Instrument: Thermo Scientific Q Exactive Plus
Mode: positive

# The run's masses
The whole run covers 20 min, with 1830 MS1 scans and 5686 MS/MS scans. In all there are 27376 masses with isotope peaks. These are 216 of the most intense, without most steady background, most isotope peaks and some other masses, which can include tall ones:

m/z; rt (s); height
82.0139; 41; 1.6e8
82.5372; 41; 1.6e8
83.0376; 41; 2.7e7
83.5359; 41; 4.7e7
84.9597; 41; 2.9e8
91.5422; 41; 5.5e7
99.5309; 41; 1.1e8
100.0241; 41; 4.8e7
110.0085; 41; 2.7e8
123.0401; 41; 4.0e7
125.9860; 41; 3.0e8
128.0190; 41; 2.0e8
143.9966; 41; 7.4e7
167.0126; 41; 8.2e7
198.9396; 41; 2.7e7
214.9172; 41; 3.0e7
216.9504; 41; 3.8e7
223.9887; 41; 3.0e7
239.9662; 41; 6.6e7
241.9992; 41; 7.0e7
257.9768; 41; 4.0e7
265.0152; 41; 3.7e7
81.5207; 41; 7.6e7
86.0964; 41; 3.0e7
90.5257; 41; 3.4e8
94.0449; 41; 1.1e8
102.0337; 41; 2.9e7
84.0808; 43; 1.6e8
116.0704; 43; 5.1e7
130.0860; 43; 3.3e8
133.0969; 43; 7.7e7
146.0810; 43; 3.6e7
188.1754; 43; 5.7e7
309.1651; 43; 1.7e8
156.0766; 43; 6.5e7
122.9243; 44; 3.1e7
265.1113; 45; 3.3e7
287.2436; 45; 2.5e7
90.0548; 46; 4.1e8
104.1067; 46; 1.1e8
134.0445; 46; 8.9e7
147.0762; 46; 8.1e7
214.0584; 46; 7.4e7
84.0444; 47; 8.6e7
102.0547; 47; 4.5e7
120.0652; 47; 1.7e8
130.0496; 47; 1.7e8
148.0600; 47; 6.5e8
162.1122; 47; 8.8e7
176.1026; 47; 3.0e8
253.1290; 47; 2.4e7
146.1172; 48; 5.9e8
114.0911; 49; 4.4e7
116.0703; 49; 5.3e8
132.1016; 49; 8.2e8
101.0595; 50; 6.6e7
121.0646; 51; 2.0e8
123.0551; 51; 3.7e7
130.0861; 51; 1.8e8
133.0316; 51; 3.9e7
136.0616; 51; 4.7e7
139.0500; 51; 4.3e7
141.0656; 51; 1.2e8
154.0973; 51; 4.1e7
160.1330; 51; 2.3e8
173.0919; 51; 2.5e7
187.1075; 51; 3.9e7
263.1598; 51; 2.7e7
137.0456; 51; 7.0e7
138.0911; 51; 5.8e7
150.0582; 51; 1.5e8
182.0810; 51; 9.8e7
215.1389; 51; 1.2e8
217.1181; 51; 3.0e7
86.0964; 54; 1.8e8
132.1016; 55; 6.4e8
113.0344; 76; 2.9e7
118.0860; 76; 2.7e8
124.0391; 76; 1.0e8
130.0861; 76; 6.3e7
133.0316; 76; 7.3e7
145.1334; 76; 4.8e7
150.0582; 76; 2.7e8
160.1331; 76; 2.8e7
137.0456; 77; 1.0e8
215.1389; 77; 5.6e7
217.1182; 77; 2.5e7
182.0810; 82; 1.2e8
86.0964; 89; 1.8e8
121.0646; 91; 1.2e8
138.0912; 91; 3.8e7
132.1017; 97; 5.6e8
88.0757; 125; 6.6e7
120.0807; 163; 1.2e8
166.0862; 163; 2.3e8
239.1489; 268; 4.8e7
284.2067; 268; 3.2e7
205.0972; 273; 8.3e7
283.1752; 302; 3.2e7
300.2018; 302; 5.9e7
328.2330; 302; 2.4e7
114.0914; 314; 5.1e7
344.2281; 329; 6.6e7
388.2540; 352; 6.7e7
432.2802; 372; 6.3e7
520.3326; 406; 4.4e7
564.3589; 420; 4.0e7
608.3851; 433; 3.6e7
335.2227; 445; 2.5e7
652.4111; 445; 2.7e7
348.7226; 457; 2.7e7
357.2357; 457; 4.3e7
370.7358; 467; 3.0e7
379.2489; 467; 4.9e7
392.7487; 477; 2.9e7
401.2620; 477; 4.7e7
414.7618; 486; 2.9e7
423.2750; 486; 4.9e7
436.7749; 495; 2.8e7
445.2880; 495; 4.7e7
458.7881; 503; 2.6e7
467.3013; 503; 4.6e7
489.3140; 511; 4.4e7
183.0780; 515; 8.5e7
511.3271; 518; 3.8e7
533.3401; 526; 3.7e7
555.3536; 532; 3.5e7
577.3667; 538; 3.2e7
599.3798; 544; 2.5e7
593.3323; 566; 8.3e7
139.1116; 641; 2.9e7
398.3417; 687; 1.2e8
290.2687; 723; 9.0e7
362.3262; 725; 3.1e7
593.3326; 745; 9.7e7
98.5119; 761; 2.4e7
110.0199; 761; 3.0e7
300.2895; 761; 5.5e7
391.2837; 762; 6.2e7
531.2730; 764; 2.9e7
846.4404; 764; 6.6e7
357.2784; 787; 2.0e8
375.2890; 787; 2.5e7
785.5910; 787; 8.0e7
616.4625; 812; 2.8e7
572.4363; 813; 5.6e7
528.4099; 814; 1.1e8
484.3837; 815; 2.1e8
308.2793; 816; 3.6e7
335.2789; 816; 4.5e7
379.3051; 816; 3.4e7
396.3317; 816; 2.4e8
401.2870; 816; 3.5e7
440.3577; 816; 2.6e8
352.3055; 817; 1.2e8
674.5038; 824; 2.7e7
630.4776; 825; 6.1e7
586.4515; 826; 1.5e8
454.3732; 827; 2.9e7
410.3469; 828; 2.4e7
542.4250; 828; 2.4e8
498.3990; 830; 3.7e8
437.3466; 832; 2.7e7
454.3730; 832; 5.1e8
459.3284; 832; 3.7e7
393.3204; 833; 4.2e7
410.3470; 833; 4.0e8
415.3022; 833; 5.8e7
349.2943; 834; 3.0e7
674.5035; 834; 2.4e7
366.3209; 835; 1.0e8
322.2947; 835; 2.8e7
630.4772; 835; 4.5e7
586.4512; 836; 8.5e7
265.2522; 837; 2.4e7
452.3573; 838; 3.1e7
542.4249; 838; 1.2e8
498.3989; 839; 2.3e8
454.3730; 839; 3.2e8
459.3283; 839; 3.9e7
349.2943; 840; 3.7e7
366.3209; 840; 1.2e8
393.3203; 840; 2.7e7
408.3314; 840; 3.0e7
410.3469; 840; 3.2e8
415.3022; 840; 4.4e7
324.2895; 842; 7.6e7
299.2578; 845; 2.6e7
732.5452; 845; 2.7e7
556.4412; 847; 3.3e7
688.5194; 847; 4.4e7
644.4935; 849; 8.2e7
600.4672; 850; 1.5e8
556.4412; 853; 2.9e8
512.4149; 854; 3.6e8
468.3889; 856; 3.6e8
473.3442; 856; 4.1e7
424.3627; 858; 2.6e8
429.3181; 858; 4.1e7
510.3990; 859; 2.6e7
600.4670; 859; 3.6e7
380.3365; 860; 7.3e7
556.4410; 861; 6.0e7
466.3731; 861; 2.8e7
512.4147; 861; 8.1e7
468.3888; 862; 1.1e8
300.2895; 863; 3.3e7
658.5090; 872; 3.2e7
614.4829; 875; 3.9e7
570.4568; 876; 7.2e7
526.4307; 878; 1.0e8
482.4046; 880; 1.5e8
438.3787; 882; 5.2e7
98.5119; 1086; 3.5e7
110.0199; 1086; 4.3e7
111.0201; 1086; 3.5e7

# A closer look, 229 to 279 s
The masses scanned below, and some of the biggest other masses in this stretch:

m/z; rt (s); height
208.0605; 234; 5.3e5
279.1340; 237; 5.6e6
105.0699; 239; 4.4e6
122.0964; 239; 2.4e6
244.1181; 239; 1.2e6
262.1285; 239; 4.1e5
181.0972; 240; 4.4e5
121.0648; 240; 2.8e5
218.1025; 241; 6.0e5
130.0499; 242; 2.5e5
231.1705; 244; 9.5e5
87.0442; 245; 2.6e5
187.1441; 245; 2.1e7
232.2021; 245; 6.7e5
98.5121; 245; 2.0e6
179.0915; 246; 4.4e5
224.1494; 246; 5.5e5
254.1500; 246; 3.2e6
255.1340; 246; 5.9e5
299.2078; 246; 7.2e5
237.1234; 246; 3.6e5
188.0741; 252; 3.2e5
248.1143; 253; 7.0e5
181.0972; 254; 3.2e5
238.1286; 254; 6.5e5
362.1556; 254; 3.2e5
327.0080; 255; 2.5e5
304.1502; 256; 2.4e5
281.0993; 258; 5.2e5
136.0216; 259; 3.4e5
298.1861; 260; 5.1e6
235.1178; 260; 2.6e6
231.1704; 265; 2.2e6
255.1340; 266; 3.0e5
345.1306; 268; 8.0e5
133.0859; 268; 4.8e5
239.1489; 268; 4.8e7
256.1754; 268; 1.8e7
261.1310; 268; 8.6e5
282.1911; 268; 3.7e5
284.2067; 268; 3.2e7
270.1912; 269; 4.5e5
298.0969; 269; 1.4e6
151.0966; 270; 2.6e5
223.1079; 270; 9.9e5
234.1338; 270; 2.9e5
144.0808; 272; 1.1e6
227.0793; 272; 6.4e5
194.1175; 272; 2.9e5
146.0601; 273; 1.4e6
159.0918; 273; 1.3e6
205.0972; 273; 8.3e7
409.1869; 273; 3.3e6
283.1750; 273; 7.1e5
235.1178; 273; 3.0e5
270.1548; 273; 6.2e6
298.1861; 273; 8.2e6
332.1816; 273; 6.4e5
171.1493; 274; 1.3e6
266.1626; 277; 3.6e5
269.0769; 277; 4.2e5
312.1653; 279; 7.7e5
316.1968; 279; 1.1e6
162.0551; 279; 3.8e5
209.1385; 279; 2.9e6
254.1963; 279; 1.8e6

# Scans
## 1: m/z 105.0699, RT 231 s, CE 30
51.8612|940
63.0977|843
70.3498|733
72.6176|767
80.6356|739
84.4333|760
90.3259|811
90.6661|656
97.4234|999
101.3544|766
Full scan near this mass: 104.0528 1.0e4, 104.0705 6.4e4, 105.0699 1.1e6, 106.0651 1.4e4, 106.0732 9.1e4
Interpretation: Tentative composition C8H9+. Possibly formed in the source. Some main peaks are unassigned, so the spectrum may be mixed.

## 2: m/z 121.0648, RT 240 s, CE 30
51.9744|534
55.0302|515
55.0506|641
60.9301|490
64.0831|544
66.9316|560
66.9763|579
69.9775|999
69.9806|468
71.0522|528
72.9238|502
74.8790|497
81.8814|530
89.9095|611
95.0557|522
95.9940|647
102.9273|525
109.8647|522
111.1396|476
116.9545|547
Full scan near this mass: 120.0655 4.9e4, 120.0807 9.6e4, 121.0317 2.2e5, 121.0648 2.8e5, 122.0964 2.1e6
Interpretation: Tentative composition C8H9O+. Possibly formed in the source. Some main peaks are unassigned, so the spectrum may be mixed. The spectrum may be mixed.

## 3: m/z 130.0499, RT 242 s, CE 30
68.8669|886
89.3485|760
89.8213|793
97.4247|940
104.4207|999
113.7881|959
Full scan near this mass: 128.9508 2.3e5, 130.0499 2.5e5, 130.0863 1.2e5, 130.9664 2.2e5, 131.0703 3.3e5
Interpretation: The ion is C5H8NO3+. Possibly formed in the source. Some main peaks are unassigned, so the spectrum may be mixed.

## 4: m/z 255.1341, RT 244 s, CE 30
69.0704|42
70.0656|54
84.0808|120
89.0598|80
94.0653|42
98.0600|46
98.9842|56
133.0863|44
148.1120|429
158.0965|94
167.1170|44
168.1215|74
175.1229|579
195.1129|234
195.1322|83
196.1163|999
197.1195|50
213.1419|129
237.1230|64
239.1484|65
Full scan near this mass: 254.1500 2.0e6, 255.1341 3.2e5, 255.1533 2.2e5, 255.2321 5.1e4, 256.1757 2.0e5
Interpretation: The ion is C12H19N2O4+. Another ion of the same compound would help confirm this. (p = 0.97) The spectrum may be mixed.
Peak assignments:
  69.0704 = C5H9+
  70.0656 = C4H8N+
  84.0808 = C5H10N+
  89.0598 = C4H9O2+
  94.0653 = C6H8N+
  98.0600 = C5H8NO+
  148.1120 = C10H14N+
  158.0965 = C11H12N+
  167.1170 = C9H15N2O+ (loss of C3H4O3)
  175.1229 = C11H15N2+ (loss of CH4O4)
  195.1129 = C10H15N2O2+ (loss of C2H4O2)
  237.1230 = C12H17N2O3+ (loss of H2O)

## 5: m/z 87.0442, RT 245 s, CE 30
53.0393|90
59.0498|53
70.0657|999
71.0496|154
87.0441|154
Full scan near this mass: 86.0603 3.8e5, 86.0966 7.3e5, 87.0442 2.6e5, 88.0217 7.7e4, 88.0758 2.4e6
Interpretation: Low-mass fragments fit 71.0496 C4H7O+, 59.0498 C3H7O+, 53.0393 C4H5+.

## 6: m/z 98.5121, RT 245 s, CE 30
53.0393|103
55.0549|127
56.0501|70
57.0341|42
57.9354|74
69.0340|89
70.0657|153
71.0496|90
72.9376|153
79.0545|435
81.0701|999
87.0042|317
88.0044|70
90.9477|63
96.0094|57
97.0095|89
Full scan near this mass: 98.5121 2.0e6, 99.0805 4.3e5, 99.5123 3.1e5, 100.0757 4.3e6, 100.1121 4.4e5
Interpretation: Unassigned.

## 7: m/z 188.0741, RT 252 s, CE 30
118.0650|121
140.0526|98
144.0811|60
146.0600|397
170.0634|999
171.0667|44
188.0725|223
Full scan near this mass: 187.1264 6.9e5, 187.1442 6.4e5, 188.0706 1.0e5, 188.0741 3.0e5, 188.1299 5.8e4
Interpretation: Likely formula C8H13NO2S ([M+H]+, ion C8H14NO2S+). (p = 0.94).
Peak assignments:
  118.0650 = C8H8N+
  140.0526 = C7H10NS+ (loss of CH4O2)
  170.0634 = C8H12NOS+ (loss of H2O)
  188.0725 = C8H14NO2S+ (precursor)

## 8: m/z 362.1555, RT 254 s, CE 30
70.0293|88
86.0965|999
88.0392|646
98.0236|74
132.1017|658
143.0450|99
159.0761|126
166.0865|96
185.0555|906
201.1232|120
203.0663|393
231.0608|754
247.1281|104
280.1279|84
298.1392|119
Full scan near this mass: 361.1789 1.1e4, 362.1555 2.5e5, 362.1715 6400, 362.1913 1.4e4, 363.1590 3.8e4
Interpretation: Likely formula C14H23N3O8 ([M+H]+, ion C14H24N3O8+). (p = 0.99). Likely class: Polypeptides.
Peak assignments:
  70.0293 = C3H4NO+
  86.0965 = C5H12N+
  88.0392 = C3H6NO2+
  98.0236 = C4H4NO2+
  132.1017 = C6H14NO2+
  143.0450 = C5H7N2O3+
  159.0761 = C6H11N2O3+
  166.0865 = C9H12NO2+
  185.0555 = C7H9N2O4+
  201.1232 = C9H17N2O3+
  203.0663 = C7H11N2O5+
  231.0608 = C8H11N2O6+
  247.1281 = C10H19N2O5+
  298.1392 = C13H20N3O5+ (loss of CH2O2 + H2O)
Ranked candidates for C14H23N3O8 [M+H]+:
  Asp-Asp-Leu, CC(C)CC(NC(=O)C(CC(=O)O)NC(=O)C(N)CC(=O)O)C(=O)O, p=0.12
  Asp-Asp-Ile, CCC(C)C(NC(=O)C(CC(=O)O)NC(=O)C(N)CC(=O)O)C(=O)O, p=0.12
  none of these, p=0.76

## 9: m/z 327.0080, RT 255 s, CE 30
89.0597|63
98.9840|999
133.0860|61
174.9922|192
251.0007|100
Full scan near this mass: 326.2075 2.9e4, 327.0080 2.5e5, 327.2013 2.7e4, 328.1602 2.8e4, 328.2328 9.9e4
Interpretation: The ion is C9H19Cl3O4P+. (p = 0.98). Likely class: Organic phosphoric acids and derivatives.
Ranked candidates for C9H18Cl3O4P [M+H]+:
  Tris(1-chloro-2-propyl)phosphate, CC(CCl)OP(=O)(OC(C)CCl)OC(C)CCl, p=0.28
  bis(1-chloropropan-2-yl) 2-chloropropyl phosphate, CC(Cl)COP(=O)(OC(C)CCl)OC(C)CCl, p=0.05
  Tris(2-chloropropyl) phosphate, CC(Cl)COP(=O)(OCC(C)Cl)OCC(C)Cl, p=0.04
  none of these, p=0.63

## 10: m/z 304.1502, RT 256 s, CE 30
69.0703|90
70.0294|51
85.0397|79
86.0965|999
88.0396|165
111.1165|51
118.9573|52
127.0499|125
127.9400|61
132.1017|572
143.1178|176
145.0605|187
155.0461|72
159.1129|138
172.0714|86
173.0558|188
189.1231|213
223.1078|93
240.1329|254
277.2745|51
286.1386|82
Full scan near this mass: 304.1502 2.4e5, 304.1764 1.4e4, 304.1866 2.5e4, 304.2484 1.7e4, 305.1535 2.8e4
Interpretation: Likely formula C12H21N3O6 ([M+H]+, ion C12H22N3O6+). (p = 0.97). Likely class: Polypeptides.
Peak assignments:
  69.0703 = C5H9+
  70.0294 = C3H4NO+
  85.0397 = C3H5N2O+
  86.0965 = C5H12N+
  88.0396 = C3H6NO2+
  111.1165 = C8H15+
  127.0499 = C5H7N2O2+
  132.1017 = C6H14NO2+
  143.1178 = C7H15N2O+
  145.0605 = C5H9N2O3+
  159.1129 = C7H15N2O2+
  172.0714 = C6H10N3O3+
  173.0558 = C6H9N2O4+
  189.1231 = C8H17N2O3+
  223.1078 = C11H15N2O3+
  286.1386 = C12H20N3O5+ (loss of H2O)
Ranked candidates for C12H21N3O6 [M+H]+:
  Asp-Gly-Leu, CC(C)CC(NC(=O)CNC(=O)C(N)CC(=O)O)C(=O)O, p=0.16
  Asp-Gly-Ile, CCC(C)C(NC(=O)CNC(=O)C(N)CC(=O)O)C(=O)O, p=0.09
  none of these, p=0.75

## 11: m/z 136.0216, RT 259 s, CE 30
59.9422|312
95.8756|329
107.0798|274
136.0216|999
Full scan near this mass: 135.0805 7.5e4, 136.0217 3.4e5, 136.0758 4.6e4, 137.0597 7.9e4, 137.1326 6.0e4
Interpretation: Tentative composition C7H6NS+.

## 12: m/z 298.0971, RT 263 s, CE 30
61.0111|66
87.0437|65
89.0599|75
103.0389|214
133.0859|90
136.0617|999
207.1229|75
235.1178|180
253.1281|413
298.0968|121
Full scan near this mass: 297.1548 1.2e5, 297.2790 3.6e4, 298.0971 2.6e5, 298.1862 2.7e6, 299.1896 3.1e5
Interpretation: Likely 5'-methylthioadenosine, CSCC1OC(n2cnc3c(N)ncnc32)C(O)C1O (C11H15N5O3S, [M+H]+). (p = 0.89) Likely class: 5'-deoxyribonucleosides. The spectrum may be mixed.
Peak assignments:
  61.0111 = C2H5S+
  87.0437 = C4H7O2+
  103.0389 = C4H7O3+
  136.0617 = C5H6N5+ protonated adenine
  298.0968 = C11H16N5O3S+ (precursor)
Ranked candidates for C11H15N5O3S [M+H]+:
  5'-methylthioadenosine, CSCC1OC(n2cnc3c(N)ncnc32)C(O)C1O, p=0.89
  none of these, p=0.11

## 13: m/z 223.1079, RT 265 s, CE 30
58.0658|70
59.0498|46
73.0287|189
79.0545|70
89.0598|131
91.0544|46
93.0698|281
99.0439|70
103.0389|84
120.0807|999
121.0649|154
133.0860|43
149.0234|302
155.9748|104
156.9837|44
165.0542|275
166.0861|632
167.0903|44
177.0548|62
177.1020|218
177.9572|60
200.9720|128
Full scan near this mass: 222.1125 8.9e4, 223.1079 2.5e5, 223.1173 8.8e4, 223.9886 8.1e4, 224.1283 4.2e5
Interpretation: C11H14N2O3, [M+H]+: Glycyl-L-phenylalanine or an isomer (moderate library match). NCC(=O)NC(Cc1ccccc1)C(=O)O.
Peak assignments:
  58.0658 = C3H8N+
  79.0545 = C6H7+
  91.0544 = C7H7+
  93.0698 = C7H9+
  120.0807 = C8H10N+
  121.0649 = C8H9O+
  165.0542 = C9H9O3+ (loss of C2H6N2)
  166.0861 = C9H12NO2+ (loss of C2H3NO)
  177.1020 = C10H13N2O+ (loss of CH2O2)

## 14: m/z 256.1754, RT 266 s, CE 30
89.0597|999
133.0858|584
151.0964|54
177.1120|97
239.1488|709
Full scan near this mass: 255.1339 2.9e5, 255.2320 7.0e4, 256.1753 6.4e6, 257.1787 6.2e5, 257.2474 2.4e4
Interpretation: C10H22O6, seen as [M+NH4]+; assigned to pentaethylene glycol, OCCOCCOCCOCCOCCO. (p = 0.91).
Peak assignments:
  89.0597 = C4H9O2+
  151.0964 = C6H15O4+
  177.1120 = C8H17O4+
  239.1488 = C10H23O6+ (loss of NH3)
Ranked candidates for C10H22O6 [M+NH4]+:
  pentaethylene glycol, OCCOCCOCCOCCOCCO, p=0.91
  none of these, p=0.09

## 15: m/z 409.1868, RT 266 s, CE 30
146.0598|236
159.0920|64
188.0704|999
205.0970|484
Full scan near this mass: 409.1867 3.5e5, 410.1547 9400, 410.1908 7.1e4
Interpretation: The ion is C22H25N4O4+. (p = 0.99).
Peak assignments:
  146.0598 = C9H8NO+
  159.0920 = C10H11N2+
  188.0704 = C11H10NO2+
  205.0970 = C11H13N2O2+

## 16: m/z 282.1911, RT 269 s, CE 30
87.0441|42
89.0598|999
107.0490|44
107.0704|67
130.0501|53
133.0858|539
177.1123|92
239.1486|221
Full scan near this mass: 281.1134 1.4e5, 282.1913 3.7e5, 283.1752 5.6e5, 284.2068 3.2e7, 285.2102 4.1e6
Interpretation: The ion is C12H28NO6+. (p = 0.99).
Peak assignments:
  87.0441 = C4H7O2+
  89.0598 = C4H9O2+
  107.0490 = C7H7O+
  107.0704 = C4H11O3+
  130.0501 = C5H8NO3+
  177.1123 = C8H17O4+
  239.1486 = C10H23O6+ (loss of C2H5N)

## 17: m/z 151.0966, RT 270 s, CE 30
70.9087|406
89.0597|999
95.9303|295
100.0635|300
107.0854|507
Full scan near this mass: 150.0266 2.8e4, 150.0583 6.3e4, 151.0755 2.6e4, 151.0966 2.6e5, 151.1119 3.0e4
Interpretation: The ion is C6H15O4+. Possibly formed in the source. Some main peaks are unassigned, so the spectrum may be mixed.

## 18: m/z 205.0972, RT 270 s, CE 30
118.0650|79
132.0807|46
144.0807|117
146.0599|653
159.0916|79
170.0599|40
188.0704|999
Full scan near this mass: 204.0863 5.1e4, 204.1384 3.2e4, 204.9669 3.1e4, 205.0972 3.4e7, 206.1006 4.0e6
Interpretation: [M+H]+, C11H12N2O2, NC(Cc1c[nH]c2ccccc12)C(=O)O, Tryptophan [level 2] Ambiguous: O=C(O)CNCc1c[nH]c2ccccc12 fits too.
Peak assignments:
  118.0650 = C8H8N+ (loss of C3H5NO2)
  132.0807 = C9H10N+ (loss of C2H3NO2)
  144.0807 = C10H10N+ (loss of CH3NO2)
  146.0599 = C9H8NO+ (loss of C2H5NO)
  159.0916 = C10H11N2+ (loss of CH2O2)
  170.0599 = C11H8NO+ (loss of H2O + NH3)
  188.0704 = C11H10NO2+ (loss of NH3)

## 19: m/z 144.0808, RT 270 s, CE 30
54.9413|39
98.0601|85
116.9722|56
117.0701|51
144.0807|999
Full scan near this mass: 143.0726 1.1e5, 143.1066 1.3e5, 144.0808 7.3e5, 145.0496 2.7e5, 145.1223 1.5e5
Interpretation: The ion is C10H10N+. A better scan would help confirm this.

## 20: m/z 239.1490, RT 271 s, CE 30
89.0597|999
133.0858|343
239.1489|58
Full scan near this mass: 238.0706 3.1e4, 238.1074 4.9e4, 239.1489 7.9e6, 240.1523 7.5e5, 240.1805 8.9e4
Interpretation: Appears at about the same time as scan 14, and together they fit one molecule, C10H22O6, as [M+NH4]+ there and [M+H]+ here. That would make the ion C10H23O6+.
Peak assignments:
  89.0597 = C4H9O2+
  239.1489 = C10H23O6+ (precursor)

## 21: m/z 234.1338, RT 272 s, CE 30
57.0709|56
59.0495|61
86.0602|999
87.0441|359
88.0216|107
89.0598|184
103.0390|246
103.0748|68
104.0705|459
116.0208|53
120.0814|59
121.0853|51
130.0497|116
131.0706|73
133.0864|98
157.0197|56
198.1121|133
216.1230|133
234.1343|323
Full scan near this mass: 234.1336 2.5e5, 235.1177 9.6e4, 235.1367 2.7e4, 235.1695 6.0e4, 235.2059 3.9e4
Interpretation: Level 3: C10H19NO5 | [M+H]+ | Hopantenic acid or isomer | CC(C)(CO)C(O)C(=O)NCCCC(=O)O.
Peak assignments:
  59.0495 = C3H7O+
  86.0602 = C4H8NO+
  87.0441 = C4H7O2+
  103.0748 = C5H11O2+
  104.0705 = C4H10NO2+
  130.0497 = C5H8NO3+
  131.0706 = C6H11O3+
  198.1121 = C10H16NO3+ (loss of 2 H2O)
  216.1230 = C10H18NO4+ (loss of H2O)
  234.1343 = C10H20NO5+ (precursor)

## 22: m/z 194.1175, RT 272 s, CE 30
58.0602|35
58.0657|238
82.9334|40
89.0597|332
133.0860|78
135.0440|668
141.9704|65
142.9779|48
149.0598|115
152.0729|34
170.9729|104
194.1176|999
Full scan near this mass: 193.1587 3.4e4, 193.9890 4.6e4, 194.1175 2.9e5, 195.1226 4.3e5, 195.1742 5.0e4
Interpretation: Neutral losses: C2H7N to 149.0598, C3H9N to 135.0440. Low-mass fragments fit 89.0597 C4H9O2+, 58.0657 C3H8N+. Possible markers: 89.0597 (polyethylene glycol unit).

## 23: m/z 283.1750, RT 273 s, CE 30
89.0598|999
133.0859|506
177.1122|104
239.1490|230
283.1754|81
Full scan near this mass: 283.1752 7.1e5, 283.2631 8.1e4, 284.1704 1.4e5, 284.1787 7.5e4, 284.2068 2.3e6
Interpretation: Putatively Hexaethylene glycol (C12H26O7, [M+H]+): OCCOCCOCCOCCOCCOCCO.
Peak assignments:
  89.0598 = C4H9O2+
  177.1122 = C8H17O4+
  239.1490 = C10H23O6+ (loss of C2H4O)
  283.1754 = C12H27O7+ (precursor)

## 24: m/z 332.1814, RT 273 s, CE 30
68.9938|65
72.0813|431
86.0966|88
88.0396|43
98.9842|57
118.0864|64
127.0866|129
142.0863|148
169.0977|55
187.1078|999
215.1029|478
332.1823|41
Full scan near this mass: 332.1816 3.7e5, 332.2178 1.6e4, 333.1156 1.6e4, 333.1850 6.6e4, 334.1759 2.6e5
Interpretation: Tentatively Asp-Val-Val, CC(C)C(NC(=O)C(NC(=O)C(N)CC(=O)O)C(C)C)C(=O)O or a related isomer (C14H25N3O6, [M+H]+). (p = 0.63).
Peak assignments:
  72.0813 = C4H10N+
  86.0966 = C5H12N+
  88.0396 = C3H6NO2+
  118.0864 = C5H12NO2+
  127.0866 = C6H11N2O+
  142.0863 = C7H12NO2+
  169.0977 = C8H13N2O2+
  187.1078 = C8H15N2O3+
  215.1029 = C9H15N2O4+
  332.1823 = C14H26N3O6+ (precursor)

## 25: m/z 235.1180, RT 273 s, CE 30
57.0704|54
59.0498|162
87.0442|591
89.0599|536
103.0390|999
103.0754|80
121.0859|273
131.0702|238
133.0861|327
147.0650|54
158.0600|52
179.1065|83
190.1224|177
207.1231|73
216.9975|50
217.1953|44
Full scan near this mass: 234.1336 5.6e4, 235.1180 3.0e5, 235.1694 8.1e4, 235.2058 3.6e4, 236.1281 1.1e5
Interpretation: Likely formula C10H18O6 ([M+H]+, ion C10H19O6+). (p = 0.71).
Peak assignments:
  57.0704 = C4H9+
  59.0498 = C3H7O+
  87.0442 = C4H7O2+
  89.0599 = C4H9O2+
  103.0390 = C4H7O3+
  103.0754 = C5H11O2+
  121.0859 = C5H13O3+
  131.0702 = C6H11O3+
  147.0650 = C6H11O4+ (loss of C4H8O2)
  207.1231 = C9H19O5+ (loss of CO)
Ranked candidates:
  O=C1COCCOCCOCCOCCO1 as [M+H]+ (in silico), p=0.12
  O=C(CO)OCCOCCOCCOCCO as [M+H-H2O]+, p=0.05
  none of these, p=0.83

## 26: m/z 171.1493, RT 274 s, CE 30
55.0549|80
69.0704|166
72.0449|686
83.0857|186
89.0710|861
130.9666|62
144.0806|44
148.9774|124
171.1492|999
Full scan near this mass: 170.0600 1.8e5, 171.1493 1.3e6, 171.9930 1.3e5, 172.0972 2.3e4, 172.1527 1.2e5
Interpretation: Likely formula C9H18N2O ([M+H]+, ion C9H19N2O+). (p = 0.88).
Peak assignments:
  55.0549 = C4H7+
  69.0704 = C5H9+
  72.0449 = C3H6NO+ (loss of C6H13N)
  83.0857 = C6H11+ (loss of C3H8N2O)
  89.0710 = C3H9N2O+ (loss of C6H10)
  171.1492 = C9H19N2O+ (precursor)
Ranked candidates for C9H18N2O [M+H]+:
  3-Cyclohexyl-1,1-dimethylurea, CN(C)C(=O)NC1CCCCC1, p=0.27
  none of these, p=0.73

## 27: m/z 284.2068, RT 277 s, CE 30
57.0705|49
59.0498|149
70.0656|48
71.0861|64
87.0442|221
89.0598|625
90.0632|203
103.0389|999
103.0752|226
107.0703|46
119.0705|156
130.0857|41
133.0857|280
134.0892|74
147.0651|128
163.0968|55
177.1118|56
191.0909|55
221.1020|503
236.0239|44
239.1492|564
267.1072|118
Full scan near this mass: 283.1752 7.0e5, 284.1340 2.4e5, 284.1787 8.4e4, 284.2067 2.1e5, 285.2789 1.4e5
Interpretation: Likely formula C12H26O6 ([M+NH4]+, ion C12H30NO6+). (p = 0.87) The spectrum may be mixed.
Peak assignments:
  57.0705 = C4H9+
  59.0498 = C3H7O+
  71.0861 = C5H11+
  87.0442 = C4H7O2+
  89.0598 = C4H9O2+
  103.0389 = C4H7O3+
  103.0752 = C5H11O2+
  107.0703 = C4H11O3+
  119.0705 = C5H11O3+
  147.0651 = C6H11O4+
  239.1492 = C10H23O6+ (loss of C2H7N)

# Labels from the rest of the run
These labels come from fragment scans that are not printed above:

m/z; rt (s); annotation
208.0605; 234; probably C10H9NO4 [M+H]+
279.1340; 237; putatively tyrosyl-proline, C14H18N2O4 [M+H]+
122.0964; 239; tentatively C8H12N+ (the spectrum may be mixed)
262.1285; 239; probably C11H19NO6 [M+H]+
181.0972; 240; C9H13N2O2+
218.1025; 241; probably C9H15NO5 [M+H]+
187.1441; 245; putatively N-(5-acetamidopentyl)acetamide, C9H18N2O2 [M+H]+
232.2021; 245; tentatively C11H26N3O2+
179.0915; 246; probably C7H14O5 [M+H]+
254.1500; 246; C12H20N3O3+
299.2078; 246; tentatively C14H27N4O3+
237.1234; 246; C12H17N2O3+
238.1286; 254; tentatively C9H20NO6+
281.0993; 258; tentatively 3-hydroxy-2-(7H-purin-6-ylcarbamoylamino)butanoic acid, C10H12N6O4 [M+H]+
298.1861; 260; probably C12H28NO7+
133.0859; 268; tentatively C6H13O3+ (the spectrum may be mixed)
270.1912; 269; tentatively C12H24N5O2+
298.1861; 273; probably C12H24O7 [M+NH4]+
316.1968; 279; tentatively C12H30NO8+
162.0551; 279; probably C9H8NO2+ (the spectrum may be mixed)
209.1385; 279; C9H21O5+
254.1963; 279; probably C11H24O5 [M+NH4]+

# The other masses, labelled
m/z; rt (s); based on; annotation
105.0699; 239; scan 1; tentatively C8H9+ (the spectrum may be mixed)
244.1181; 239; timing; probably [M+H-H2O]+ of the molecule that gives 262.1285 (C11H19NO6)
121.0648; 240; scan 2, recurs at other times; tentatively C8H9O+ (the spectrum may be mixed) (perhaps background, or a peak's tail)
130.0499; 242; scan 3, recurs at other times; probably C5H8NO3+ (the spectrum may be mixed) (perhaps background, or a peak's tail)
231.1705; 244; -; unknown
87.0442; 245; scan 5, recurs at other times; unknown (perhaps background, or a peak's tail)
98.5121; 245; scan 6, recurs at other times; unknown (perhaps background, or a peak's tail)
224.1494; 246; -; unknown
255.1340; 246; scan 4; probably C12H19N2O4+ (the spectrum may be mixed)
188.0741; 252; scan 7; probably C8H13NO2S [M+H]+
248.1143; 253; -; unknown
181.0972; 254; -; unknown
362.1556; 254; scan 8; probably C14H23N3O8 [M+H]+
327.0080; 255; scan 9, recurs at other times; C9H19Cl3O4P+ (perhaps background, or a peak's tail)
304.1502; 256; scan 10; probably C12H21N3O6 [M+H]+
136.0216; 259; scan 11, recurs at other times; tentatively C7H6NS+ (perhaps background, or a peak's tail)
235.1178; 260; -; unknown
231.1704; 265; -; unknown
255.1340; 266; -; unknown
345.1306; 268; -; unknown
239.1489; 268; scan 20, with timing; probably [M+H]+ of the molecule that gives 256.1754 (pentaethylene glycol), usually a lab contaminant
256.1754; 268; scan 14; pentaethylene glycol, C10H22O6 [M+NH4]+, usually a lab contaminant
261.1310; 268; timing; probably [M+Na]+ of the molecule that gives 256.1754 (pentaethylene glycol), usually a lab contaminant
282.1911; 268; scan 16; C12H28NO6+
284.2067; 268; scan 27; probably C12H26O6 [M+NH4]+ (the spectrum may be mixed), in a PEG-type series, so probably a contaminant
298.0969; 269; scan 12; likely 5'-methylthioadenosine, C11H15N5O3S [M+H]+ (the spectrum may be mixed)
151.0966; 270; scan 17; probably C6H15O4+ (the spectrum may be mixed)
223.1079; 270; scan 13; tentatively Glycyl-L-phenylalanine or an isomer, C11H14N2O3 [M+H]+
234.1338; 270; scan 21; tentatively Hopantenic acid or an isomer, C10H19NO5 [M+H]+
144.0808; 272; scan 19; probably C10H10N+
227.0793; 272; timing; probably [M+Na]+ of the molecule that gives 205.0972 (putatively Tryptophan or an isomer)
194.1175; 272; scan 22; unknown
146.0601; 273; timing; probably an in-source fragment of the molecule that gives 205.0972 (putatively Tryptophan or an isomer)
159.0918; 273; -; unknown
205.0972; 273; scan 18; putatively Tryptophan or an isomer, C11H12N2O2 [M+H]+
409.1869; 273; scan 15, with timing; probably [2M+H]+ of the molecule that gives 205.0972 (putatively Tryptophan or an isomer)
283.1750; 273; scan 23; putatively Hexaethylene glycol, C12H26O7 [M+H]+, usually a lab contaminant
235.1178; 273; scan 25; probably C10H18O6 [M+H]+
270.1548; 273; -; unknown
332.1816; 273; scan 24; tentatively Asp-Val-Val or an isomer, C14H25N3O6 [M+H]+
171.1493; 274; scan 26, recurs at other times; probably C9H18N2O [M+H]+ (perhaps background, or a peak's tail)
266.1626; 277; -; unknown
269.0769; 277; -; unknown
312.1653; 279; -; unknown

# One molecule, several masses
- At 239 s, 2 masses probably come from one molecule, C11H19NO6: 262.1285 [M+H]+ and 244.1181 [M+H-H2O]+.
- At 268 s, 3 masses probably come from one molecule, pentaethylene glycol (C10H22O6), usually a lab contaminant: 256.1754 [M+NH4]+, 239.1489 [M+H]+ and 261.1310 [M+Na]+.
- At 273 s, 4 masses probably come from one molecule, putatively Tryptophan or an isomer (C11H12N2O2): 205.0972 [M+H]+, 227.0793 [M+Na]+, 409.1869 [2M+H]+ and 146.0601 fragment.